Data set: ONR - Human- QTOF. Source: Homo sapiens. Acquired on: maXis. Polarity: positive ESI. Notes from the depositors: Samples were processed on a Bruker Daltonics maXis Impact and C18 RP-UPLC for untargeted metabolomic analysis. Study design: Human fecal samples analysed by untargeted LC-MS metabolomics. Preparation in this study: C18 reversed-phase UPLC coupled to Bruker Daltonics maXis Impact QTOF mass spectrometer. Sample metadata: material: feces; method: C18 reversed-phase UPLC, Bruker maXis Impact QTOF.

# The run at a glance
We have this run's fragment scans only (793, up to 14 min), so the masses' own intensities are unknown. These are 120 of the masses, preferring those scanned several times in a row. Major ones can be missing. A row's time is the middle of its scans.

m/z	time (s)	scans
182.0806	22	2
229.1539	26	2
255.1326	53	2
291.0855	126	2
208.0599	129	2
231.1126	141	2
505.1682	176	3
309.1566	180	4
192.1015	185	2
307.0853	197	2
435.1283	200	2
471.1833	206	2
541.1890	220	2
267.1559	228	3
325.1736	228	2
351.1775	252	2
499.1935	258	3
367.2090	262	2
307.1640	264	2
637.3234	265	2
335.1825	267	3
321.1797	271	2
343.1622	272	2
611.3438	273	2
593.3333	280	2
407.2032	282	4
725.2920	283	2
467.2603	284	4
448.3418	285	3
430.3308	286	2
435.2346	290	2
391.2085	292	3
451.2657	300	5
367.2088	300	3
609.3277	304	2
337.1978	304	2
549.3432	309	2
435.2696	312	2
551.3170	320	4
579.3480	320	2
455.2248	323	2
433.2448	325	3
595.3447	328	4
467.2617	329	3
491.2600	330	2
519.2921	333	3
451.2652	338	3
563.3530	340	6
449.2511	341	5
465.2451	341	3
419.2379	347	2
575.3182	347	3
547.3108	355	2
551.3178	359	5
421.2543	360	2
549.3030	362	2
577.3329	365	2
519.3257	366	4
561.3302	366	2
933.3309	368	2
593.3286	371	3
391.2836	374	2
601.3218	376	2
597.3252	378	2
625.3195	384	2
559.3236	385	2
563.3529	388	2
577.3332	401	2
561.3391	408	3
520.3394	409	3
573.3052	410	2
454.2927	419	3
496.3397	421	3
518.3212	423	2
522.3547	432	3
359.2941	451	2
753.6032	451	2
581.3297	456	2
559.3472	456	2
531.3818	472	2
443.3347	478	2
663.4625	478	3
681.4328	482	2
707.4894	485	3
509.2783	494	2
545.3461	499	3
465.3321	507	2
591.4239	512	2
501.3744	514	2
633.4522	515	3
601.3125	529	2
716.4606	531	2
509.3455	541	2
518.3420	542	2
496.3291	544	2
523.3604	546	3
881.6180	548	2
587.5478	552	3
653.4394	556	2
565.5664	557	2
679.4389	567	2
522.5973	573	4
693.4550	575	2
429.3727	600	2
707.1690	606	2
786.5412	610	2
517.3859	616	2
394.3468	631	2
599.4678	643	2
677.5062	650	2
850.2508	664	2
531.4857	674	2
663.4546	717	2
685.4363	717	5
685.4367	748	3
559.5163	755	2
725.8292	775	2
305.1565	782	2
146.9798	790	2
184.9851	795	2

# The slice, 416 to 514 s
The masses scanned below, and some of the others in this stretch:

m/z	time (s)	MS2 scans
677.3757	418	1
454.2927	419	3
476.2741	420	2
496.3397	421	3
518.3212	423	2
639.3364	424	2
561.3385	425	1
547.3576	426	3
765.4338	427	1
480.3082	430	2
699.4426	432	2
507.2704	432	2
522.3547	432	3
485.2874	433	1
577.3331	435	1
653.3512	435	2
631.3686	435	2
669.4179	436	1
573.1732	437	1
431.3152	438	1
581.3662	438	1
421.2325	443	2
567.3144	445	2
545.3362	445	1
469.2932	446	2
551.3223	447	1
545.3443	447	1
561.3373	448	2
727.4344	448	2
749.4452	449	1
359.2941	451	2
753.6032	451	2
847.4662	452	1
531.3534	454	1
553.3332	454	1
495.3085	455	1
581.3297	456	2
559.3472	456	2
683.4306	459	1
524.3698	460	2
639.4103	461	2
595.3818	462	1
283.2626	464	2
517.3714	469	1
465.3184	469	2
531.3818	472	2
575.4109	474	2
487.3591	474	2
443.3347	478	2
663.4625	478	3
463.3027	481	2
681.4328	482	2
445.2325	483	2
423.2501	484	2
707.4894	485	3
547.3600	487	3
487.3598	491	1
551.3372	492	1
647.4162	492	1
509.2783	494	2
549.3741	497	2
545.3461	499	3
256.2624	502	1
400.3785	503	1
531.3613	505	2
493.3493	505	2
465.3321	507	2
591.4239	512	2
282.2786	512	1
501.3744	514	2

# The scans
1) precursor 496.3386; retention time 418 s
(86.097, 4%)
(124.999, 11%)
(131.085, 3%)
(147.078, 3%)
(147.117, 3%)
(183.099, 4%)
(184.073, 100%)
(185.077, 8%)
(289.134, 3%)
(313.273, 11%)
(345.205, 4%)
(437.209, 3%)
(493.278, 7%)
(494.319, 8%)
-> Composition C24H51NO7P+; not identified further. This scan alone may not settle the call. (p = 0.97).
Peak formulas, by exact mass:
  313.273 C19H37O3+
  184.073 C5H15NO4P+
  124.999 C2H6O4P+

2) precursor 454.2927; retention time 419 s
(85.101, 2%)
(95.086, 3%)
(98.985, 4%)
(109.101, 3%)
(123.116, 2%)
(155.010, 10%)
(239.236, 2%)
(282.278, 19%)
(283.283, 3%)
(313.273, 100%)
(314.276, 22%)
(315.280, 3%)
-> [M+H]+ of LPE 16:0, C21H44NO7P (rule-based lipid annotation).
Peak formulas, by exact mass:
  313.273 C19H37O3+
  282.278 C18H36NO+
  155.010 C3H8O5P+

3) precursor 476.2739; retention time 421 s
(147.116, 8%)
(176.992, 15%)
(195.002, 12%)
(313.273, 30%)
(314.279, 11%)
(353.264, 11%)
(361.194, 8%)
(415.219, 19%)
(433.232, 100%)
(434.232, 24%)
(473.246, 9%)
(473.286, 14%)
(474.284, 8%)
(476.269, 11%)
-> Comes out with scan 2, and the two masses fit one molecule, C21H44NO7P, as [M+H]+ there and [M+Na]+ here. A weak lead: LPE 16:0, C21H44NO7P, [M+Na]+. (p = 0.56).
Peak formulas, by exact mass:
  476.269 precursor
  433.232 C19H39NaO7P+ (loss of C2H5N)
  415.219 C19H37NaO6P+ (loss of C2H7NO)
  353.264 C19H38NaO4+
  313.273 C19H37O3+
  195.002 C3H9NaO6P+
  176.992 C3H7NaO5P+
  147.116 C11H15+

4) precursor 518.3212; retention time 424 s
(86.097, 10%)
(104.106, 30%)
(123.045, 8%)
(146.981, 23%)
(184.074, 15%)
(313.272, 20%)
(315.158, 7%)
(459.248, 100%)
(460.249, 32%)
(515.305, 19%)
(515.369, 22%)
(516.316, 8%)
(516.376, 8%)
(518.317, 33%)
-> A weak lead: LPC 16:0, C24H50NO7P, [M+Na]+. (p = 0.65).
Peak formulas, by exact mass:
  518.317 precursor
  459.248 C21H41NaO7P+ (loss of C3H9N)
  315.158 C12H28O7P+
  313.272 C19H37O3+
  184.074 C5H15NO4P+
  146.981 C2H5NaO4P+
  104.106 C5H14NO+
  86.097 C5H12N+

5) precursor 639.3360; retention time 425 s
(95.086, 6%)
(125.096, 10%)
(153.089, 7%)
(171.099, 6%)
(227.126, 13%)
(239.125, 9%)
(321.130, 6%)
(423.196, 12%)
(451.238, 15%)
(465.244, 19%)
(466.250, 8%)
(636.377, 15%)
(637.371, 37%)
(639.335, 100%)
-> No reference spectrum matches. No formula scored well. Fragments with one fitting formula: 125.096 C8H13O+, 95.086 C7H11+.

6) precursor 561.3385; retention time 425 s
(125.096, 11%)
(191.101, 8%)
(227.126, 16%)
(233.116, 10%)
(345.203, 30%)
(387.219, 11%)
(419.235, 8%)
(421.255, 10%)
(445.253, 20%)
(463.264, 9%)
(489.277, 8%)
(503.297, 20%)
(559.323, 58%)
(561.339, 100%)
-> Ion formula probably C30H50NaO8+. (p = 0.59).
Peak formulas, by exact mass:
  561.339 precursor
  463.264 C24H40NaO7+ (loss of C6H10O)
  445.253 C24H38NaO6+
  233.116 C14H17O3+
  227.126 C12H19O4+
  125.096 C8H13O+

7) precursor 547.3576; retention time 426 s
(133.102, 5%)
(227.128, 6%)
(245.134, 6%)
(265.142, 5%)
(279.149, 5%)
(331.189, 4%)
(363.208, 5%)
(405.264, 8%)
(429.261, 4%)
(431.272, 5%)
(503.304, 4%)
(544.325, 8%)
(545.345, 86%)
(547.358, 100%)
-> Ion formula probably C30H52NaO7+. This scan alone may not settle the call.

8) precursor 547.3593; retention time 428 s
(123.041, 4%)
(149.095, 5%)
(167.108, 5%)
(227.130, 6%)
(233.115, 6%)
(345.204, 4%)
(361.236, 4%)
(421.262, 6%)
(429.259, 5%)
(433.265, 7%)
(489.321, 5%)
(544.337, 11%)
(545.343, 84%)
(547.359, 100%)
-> Ion formula probably C30H52NaO7+. This scan alone may not settle the call.

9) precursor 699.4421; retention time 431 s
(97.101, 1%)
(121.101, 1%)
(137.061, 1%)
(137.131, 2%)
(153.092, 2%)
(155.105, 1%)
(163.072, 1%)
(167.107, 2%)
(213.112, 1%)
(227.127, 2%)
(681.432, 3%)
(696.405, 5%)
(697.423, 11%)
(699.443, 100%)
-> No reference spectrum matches. No formula scored well. Precursor loses H2O to 681.432. Fragments with one fitting formula: 167.107 C10H15O2+, 121.101 C9H13+, 97.101 C7H13+.

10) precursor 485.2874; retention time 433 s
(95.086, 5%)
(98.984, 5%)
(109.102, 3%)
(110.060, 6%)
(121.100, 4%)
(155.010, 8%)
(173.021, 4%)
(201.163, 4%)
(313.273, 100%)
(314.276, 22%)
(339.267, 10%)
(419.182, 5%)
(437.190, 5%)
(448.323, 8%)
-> Probably LPG 16:0, C22H45O9P, as [M+H]+. (p = 0.88).
Peak formulas, by exact mass:
  313.273 C19H37O3+
  173.021 C3H10O6P+
  155.010 C3H8O5P+
  121.100 C9H13+
  98.984 H4O4P+
  95.086 C7H11+

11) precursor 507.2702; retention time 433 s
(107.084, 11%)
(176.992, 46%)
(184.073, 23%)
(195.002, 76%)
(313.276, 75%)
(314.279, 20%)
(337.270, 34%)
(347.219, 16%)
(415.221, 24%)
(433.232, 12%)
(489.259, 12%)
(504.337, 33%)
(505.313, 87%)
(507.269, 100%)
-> Appears at about the same time as scan 10, and together they fit one molecule, C22H45O9P, as [M+H]+ there and [M+Na]+ here. So this ion is probably C22H45NaO9P+.
Peak formulas, by exact mass:
  507.269 precursor
  489.259 C22H43NaO8P+ (loss of H2O)
  415.221 C19H37NaO6P+ (loss of C3H8O3)
  337.270 C19H38NaO3+
  195.002 C3H9NaO6P+
  176.992 C3H7NaO5P+

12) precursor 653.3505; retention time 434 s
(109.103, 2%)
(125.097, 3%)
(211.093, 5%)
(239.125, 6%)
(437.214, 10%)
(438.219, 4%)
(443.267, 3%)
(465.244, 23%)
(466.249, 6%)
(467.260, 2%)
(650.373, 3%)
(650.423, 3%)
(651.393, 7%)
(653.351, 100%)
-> Ion C32H54NaO12+, likely [M+Na]+ of C32H54O12; structure open. This ion alone may not settle the call. (p = 0.76).
Peak formulas, by exact mass:
  653.351 precursor
  467.260 C23H40NaO8+
  465.244 C23H38NaO8+
  239.125 C11H20NaO4+
  211.093 C9H16NaO4+
  125.097 C8H13O+

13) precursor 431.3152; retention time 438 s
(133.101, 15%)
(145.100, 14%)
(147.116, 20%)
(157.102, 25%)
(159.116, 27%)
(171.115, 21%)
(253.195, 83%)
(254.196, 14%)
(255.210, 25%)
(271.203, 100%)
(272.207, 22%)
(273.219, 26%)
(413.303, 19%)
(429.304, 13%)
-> Ion C27H43O4+, likely [M+H]+ of C27H42O4; structure open. (p = 0.79). Likely class: Steroids and steroid derivatives. This scan alone may not settle the call.
Structure candidates for C27H42O4 [M+H]+, most likely first:
  0.05 Isonarthogenin, CC1C2C(CC3C4CC=C5CC(O)CCC5(C)C4CCC32C)OC12CCC(CO)CO2
  0.05 CC1C2C(CC3C4CCC5CC(O)CCC5(C)C4C=CC32C)OC12CCC(C)(O)CO2
  0.03 CC(C=O)CCC1(O)OC2CC3C4CC=C5CC(O)CCC5(C)C4CCC3(C)C2C1C
  0.03 Nuatigenin, CC1C2C(CC3C4CC=C5CC(O)CCC5(C)C4CCC32C)OC12CCC(C)(CO)O2
  0.03 CC(CCC1OC2CC3C4CC=C5CC(O)CCC5(C)C4CCC3(C)C2C1C)C(=O)O
  0.81 not listed
Peak formulas, by exact mass:
  413.303 C27H41O3+ (loss of H2O)
  273.219 C19H29O+
  255.210 C19H27+
  253.195 C19H25+
  171.115 C13H15+
  159.116 C12H15+
  147.116 C11H15+
  145.100 C11H13+
  133.101 C10H13+

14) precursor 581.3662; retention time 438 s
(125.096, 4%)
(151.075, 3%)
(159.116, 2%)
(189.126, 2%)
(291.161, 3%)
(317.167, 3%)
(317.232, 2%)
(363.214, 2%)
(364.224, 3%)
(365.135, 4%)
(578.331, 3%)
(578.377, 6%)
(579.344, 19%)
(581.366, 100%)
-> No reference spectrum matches. No formula scored well. Fragments with one fitting formula: 159.116 C12H15+, 125.096 C8H13O+.

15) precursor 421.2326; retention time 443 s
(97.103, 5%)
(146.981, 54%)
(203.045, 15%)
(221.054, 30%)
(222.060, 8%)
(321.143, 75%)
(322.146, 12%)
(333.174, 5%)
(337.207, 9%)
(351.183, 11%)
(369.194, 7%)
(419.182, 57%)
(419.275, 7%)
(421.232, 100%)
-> [M+Na]+ of C18H39O7P; best candidate, uncertain: Tri(butoxyethyl)phosphate, CCCCOCCOP(=O)(OCCOCCCC)OCCOCCCC. (p = 0.54). Likely class: Organic phosphoric acids and derivatives. This scan alone may not settle the call.
Structure candidates for C18H39O7P [M+Na]+, most likely first:
  0.59 Tri(butoxyethyl)phosphate, CCCCOCCOP(=O)(OCCOCCCC)OCCOCCCC
  0.41 not listed
Peak formulas, by exact mass:
  421.232 precursor
  321.143 C12H27NaO6P+
  221.054 C6H15NaO5P+
  146.981 C2H5NaO4P+

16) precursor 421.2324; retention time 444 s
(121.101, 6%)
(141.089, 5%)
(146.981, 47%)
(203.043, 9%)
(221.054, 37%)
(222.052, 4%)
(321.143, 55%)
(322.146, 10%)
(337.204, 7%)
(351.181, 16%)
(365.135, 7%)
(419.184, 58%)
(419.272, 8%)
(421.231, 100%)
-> Composition C18H39NaO7P+; not identified further. This scan alone may not settle the call. (p = 0.98).
Peak formulas, by exact mass:
  421.231 precursor
  321.143 C12H27NaO6P+
  221.054 C6H15NaO5P+
  146.981 C2H5NaO4P+
  141.089 C6H14NaO2+
  121.101 C9H13+

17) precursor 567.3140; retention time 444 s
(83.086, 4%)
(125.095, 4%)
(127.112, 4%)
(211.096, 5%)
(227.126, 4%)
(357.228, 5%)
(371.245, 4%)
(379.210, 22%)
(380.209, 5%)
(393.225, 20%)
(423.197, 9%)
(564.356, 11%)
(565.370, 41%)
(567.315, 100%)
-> Ion formula probably C28H48NaO10+. (p = 0.68).
Peak formulas, by exact mass:
  567.315 precursor
  423.197 C20H32NaO8+
  379.210 C21H31O6+
  357.228 C19H33O6+
  227.126 C10H20NaO4+
  211.096 C11H15O4+
  127.112 C8H15O+
  83.086 C6H11+

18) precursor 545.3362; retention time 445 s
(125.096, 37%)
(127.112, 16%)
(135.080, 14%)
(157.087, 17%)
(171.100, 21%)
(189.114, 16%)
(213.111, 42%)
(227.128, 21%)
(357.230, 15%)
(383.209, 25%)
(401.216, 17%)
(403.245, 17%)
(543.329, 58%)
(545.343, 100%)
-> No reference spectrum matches. No formula scored well. Fragments with one fitting formula: 135.080 C9H11O+, 127.112 C8H15O+.

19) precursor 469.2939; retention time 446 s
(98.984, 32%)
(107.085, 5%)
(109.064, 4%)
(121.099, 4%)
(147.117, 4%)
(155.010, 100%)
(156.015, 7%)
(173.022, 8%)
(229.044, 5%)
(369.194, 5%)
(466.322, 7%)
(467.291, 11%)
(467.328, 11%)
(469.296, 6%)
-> A weak lead: LPG O-16:1, C22H45O8P, [M+H]+. (p = 0.67).
Peak formulas, by exact mass:
  155.010 C3H8O5P+
  107.085 C8H11+
  98.984 H4O4P+

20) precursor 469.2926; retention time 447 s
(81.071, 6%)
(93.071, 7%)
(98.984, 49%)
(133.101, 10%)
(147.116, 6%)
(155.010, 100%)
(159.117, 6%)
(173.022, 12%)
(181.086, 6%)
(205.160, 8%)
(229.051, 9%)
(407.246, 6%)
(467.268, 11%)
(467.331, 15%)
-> A weak lead: LPG O-16:1, C22H45O8P, [M+H]+. This scan alone may not settle the call. (p = 0.62).
Peak formulas, by exact mass:
  181.086 C10H13O3+
  159.117 C12H15+
  155.010 C3H8O5P+
  147.116 C11H15+
  133.101 C10H13+
  98.984 H4O4P+
  81.071 C6H9+

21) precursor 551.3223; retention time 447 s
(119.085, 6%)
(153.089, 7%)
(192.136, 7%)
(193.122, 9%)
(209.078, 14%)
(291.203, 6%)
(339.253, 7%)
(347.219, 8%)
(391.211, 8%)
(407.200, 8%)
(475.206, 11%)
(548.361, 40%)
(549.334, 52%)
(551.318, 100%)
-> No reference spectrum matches. No formula scored well. Fragments with one fitting formula: 119.085 C9H11+.

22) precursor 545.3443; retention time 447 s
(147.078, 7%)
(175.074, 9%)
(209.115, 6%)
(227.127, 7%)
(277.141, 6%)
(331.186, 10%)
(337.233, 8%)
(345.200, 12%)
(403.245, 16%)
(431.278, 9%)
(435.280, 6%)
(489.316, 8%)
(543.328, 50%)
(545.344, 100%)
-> Ion formula probably C30H50NaO7+. (p = 0.53).
Peak formulas, by exact mass:
  545.344 precursor
  489.316 C27H46NaO6+ (loss of C3H4O)
  337.233 C18H34NaO4+
  331.186 C18H28NaO4+
  277.141 C14H22NaO4+
  227.127 C12H19O4+
  209.115 C10H18NaO3+
  175.074 C11H11O2+
  147.078 C8H12NaO+

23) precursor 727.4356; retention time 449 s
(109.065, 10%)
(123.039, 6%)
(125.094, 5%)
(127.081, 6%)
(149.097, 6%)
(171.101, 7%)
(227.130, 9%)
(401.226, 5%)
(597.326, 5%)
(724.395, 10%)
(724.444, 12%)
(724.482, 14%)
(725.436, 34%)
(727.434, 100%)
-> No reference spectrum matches. No formula scored well. Fragments with one fitting formula: 109.065 C7H9O+.

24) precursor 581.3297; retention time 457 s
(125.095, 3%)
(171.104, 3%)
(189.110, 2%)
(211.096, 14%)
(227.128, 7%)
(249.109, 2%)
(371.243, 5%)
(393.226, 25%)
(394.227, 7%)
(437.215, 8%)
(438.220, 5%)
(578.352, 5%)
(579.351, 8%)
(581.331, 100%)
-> Ion formula probably C29H50NaO10+.
Peak formulas, by exact mass:
  581.331 precursor
  438.220 C21H35NaO8+•
  437.215 C21H34NaO8+
  371.243 C20H35O6+
  249.109 C12H18NaO4+
  227.128 C12H19O4+
  211.096 C11H15O4+
  125.095 C8H13O+

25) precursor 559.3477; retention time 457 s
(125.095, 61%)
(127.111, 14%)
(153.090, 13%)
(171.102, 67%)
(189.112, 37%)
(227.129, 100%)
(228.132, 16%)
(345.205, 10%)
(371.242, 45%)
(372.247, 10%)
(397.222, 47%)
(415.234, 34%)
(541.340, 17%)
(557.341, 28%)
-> Composition C29H51O10+; not identified further. (p = 0.99). Likely class: Glycerolipids.
Peak formulas, by exact mass:
  415.234 C21H35O8+
  397.222 C21H33O7+
  371.242 C20H35O6+
  189.112 C9H17O4+
  171.102 C9H15O3+
  153.090 C9H13O2+
  127.111 C8H15O+

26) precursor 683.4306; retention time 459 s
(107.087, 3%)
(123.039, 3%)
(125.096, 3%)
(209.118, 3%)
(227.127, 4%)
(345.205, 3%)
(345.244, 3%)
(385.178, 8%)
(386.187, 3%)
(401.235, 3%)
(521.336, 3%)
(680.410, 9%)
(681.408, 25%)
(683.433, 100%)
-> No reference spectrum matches. No formula scored well. Fragments with one fitting formula: 125.096 C8H13O+.

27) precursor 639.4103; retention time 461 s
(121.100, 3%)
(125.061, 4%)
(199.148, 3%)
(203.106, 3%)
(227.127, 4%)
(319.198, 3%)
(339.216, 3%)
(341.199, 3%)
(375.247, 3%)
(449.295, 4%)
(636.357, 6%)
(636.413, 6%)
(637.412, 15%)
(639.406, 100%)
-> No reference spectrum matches. No formula scored well.

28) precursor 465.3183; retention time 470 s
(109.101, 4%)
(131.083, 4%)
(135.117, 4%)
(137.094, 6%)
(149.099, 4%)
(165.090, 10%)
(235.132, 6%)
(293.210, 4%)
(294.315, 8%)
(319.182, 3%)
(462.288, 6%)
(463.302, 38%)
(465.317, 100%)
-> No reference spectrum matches. No formula scored well. Fragments with one fitting formula: 135.117 C10H15+, 109.101 C8H13+.

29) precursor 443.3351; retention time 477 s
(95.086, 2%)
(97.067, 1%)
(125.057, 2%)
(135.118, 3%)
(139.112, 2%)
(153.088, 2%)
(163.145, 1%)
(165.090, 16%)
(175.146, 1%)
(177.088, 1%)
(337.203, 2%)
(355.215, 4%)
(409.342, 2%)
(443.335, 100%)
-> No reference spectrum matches. No formula scored well. Fragments with one fitting formula: 139.112 C9H15O+, 95.086 C7H11+.

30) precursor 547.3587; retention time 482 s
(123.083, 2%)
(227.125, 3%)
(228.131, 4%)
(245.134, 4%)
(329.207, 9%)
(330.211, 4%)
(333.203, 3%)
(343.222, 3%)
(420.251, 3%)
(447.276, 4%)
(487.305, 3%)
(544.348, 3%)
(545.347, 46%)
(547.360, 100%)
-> Ion formula probably C30H52NaO7+. This scan alone may not settle the call.

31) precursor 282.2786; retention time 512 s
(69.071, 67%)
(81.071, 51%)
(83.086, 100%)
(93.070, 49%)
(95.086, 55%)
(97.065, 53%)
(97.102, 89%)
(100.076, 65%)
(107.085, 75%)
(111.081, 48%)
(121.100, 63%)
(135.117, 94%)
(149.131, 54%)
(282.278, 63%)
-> A weak lead: FA 18:1 amide, C18H35NO, [M+H]+. (p = 0.51).
Peak formulas, by exact mass:
  282.278 precursor
  149.131 C11H17+
  135.117 C10H15+
  121.100 C9H13+
  111.081 C7H11O+
  107.085 C8H11+
  100.076 C5H10NO+
  97.102 C7H13+
  97.065 C6H9O+
  95.086 C7H11+
  93.070 C7H9+
  83.086 C6H11+
  81.071 C6H9+

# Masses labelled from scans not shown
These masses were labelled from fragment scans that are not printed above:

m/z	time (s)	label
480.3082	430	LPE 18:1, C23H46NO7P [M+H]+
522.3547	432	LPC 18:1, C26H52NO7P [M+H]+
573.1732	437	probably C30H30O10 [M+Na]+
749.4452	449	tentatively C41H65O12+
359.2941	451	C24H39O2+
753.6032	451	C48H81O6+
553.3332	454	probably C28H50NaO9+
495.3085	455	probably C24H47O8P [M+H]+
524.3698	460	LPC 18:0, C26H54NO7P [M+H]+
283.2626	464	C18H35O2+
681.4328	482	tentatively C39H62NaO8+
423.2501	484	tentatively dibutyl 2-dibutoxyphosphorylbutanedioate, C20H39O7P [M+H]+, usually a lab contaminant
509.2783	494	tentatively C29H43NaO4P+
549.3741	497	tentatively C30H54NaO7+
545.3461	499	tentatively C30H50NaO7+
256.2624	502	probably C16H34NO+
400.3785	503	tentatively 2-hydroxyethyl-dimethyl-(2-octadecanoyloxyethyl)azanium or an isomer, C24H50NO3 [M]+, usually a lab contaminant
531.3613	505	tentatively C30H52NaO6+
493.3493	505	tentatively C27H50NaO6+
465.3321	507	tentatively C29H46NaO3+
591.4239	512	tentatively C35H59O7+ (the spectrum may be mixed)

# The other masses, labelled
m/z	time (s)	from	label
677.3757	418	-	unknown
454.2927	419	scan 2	LPE 16:0, C21H44NO7P [M+H]+
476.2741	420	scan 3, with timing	probably [M+Na]+ of the molecule that gives 454.2927 (LPE 16:0)
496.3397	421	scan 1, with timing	probably [M+H]+ of the molecule that gives 518.3212 (tentatively LPC 16:0)
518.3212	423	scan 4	tentatively LPC 16:0, C24H50NO7P [M+Na]+
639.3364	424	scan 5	unknown
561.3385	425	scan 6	tentatively C30H50NaO8+
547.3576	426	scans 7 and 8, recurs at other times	tentatively C30H52NaO7+ (perhaps background, or a peak's tail)
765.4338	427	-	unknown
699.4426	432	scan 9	unknown
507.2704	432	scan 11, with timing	probably [M+Na]+ of the molecule that gives 485.2874 (likely LPG 16:0)
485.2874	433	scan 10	likely LPG 16:0, C22H45O9P [M+H]+
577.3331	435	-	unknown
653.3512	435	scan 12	probably C32H54O12 [M+Na]+
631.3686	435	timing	probably [M+H]+ of the molecule that gives 653.3512 (C32H54O12)
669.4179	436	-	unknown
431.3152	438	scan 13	probably C27H42O4 [M+H]+
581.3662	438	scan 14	unknown
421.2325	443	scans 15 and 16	tentatively Tri(butoxyethyl)phosphate, C18H39O7P [M+Na]+, usually a lab contaminant
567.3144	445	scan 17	tentatively C28H48NaO10+
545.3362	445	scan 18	unknown
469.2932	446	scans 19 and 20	tentatively LPG O-16:1, C22H45O8P [M+H]+
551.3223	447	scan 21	unknown
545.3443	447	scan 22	tentatively C30H50NaO7+
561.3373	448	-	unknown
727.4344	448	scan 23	unknown
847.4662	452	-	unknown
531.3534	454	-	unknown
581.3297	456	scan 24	tentatively C29H50NaO10+
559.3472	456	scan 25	C29H51O10+
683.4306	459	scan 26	unknown
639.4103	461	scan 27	unknown
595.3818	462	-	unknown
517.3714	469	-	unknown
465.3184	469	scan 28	unknown
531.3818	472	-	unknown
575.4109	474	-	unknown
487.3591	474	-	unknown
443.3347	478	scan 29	unknown
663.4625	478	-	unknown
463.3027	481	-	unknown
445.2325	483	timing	probably [M+Na]+ of the molecule that gives 423.2501 (tentatively dibutyl 2-dibutoxyphosphorylbutanedioate), usually a lab contaminant
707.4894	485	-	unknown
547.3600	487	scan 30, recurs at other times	tentatively C30H52NaO7+ (perhaps background, or a peak's tail)
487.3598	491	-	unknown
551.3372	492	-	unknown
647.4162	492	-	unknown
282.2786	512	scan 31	tentatively FA 18:1 amide, C18H35NO [M+H]+, usually a lab contaminant
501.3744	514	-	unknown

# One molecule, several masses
- At 419 s, 2 masses probably come from one molecule, LPE 16:0 (C21H44NO7P): 454.2927 [M+H]+ and 476.2741 [M+Na]+.
- At 423 s, 2 masses probably come from one molecule, tentatively LPC 16:0 (C24H50NO7P): 518.3212 [M+Na]+ and 496.3397 [M+H]+.
- At 433 s, 2 masses probably come from one molecule, likely LPG 16:0 (C22H45O9P): 485.2874 [M+H]+ and 507.2704 [M+Na]+.
- At 435 s, 2 masses probably come from one molecule, C32H54O12: 653.3512 [M+Na]+ and 631.3686 [M+H]+.
- At 484 s, 2 masses probably come from one molecule, tentatively dibutyl 2-dibutoxyphosphorylbutanedioate (C20H39O7P), usually a lab contaminant: 423.2501 [M+H]+ and 445.2325 [M+Na]+.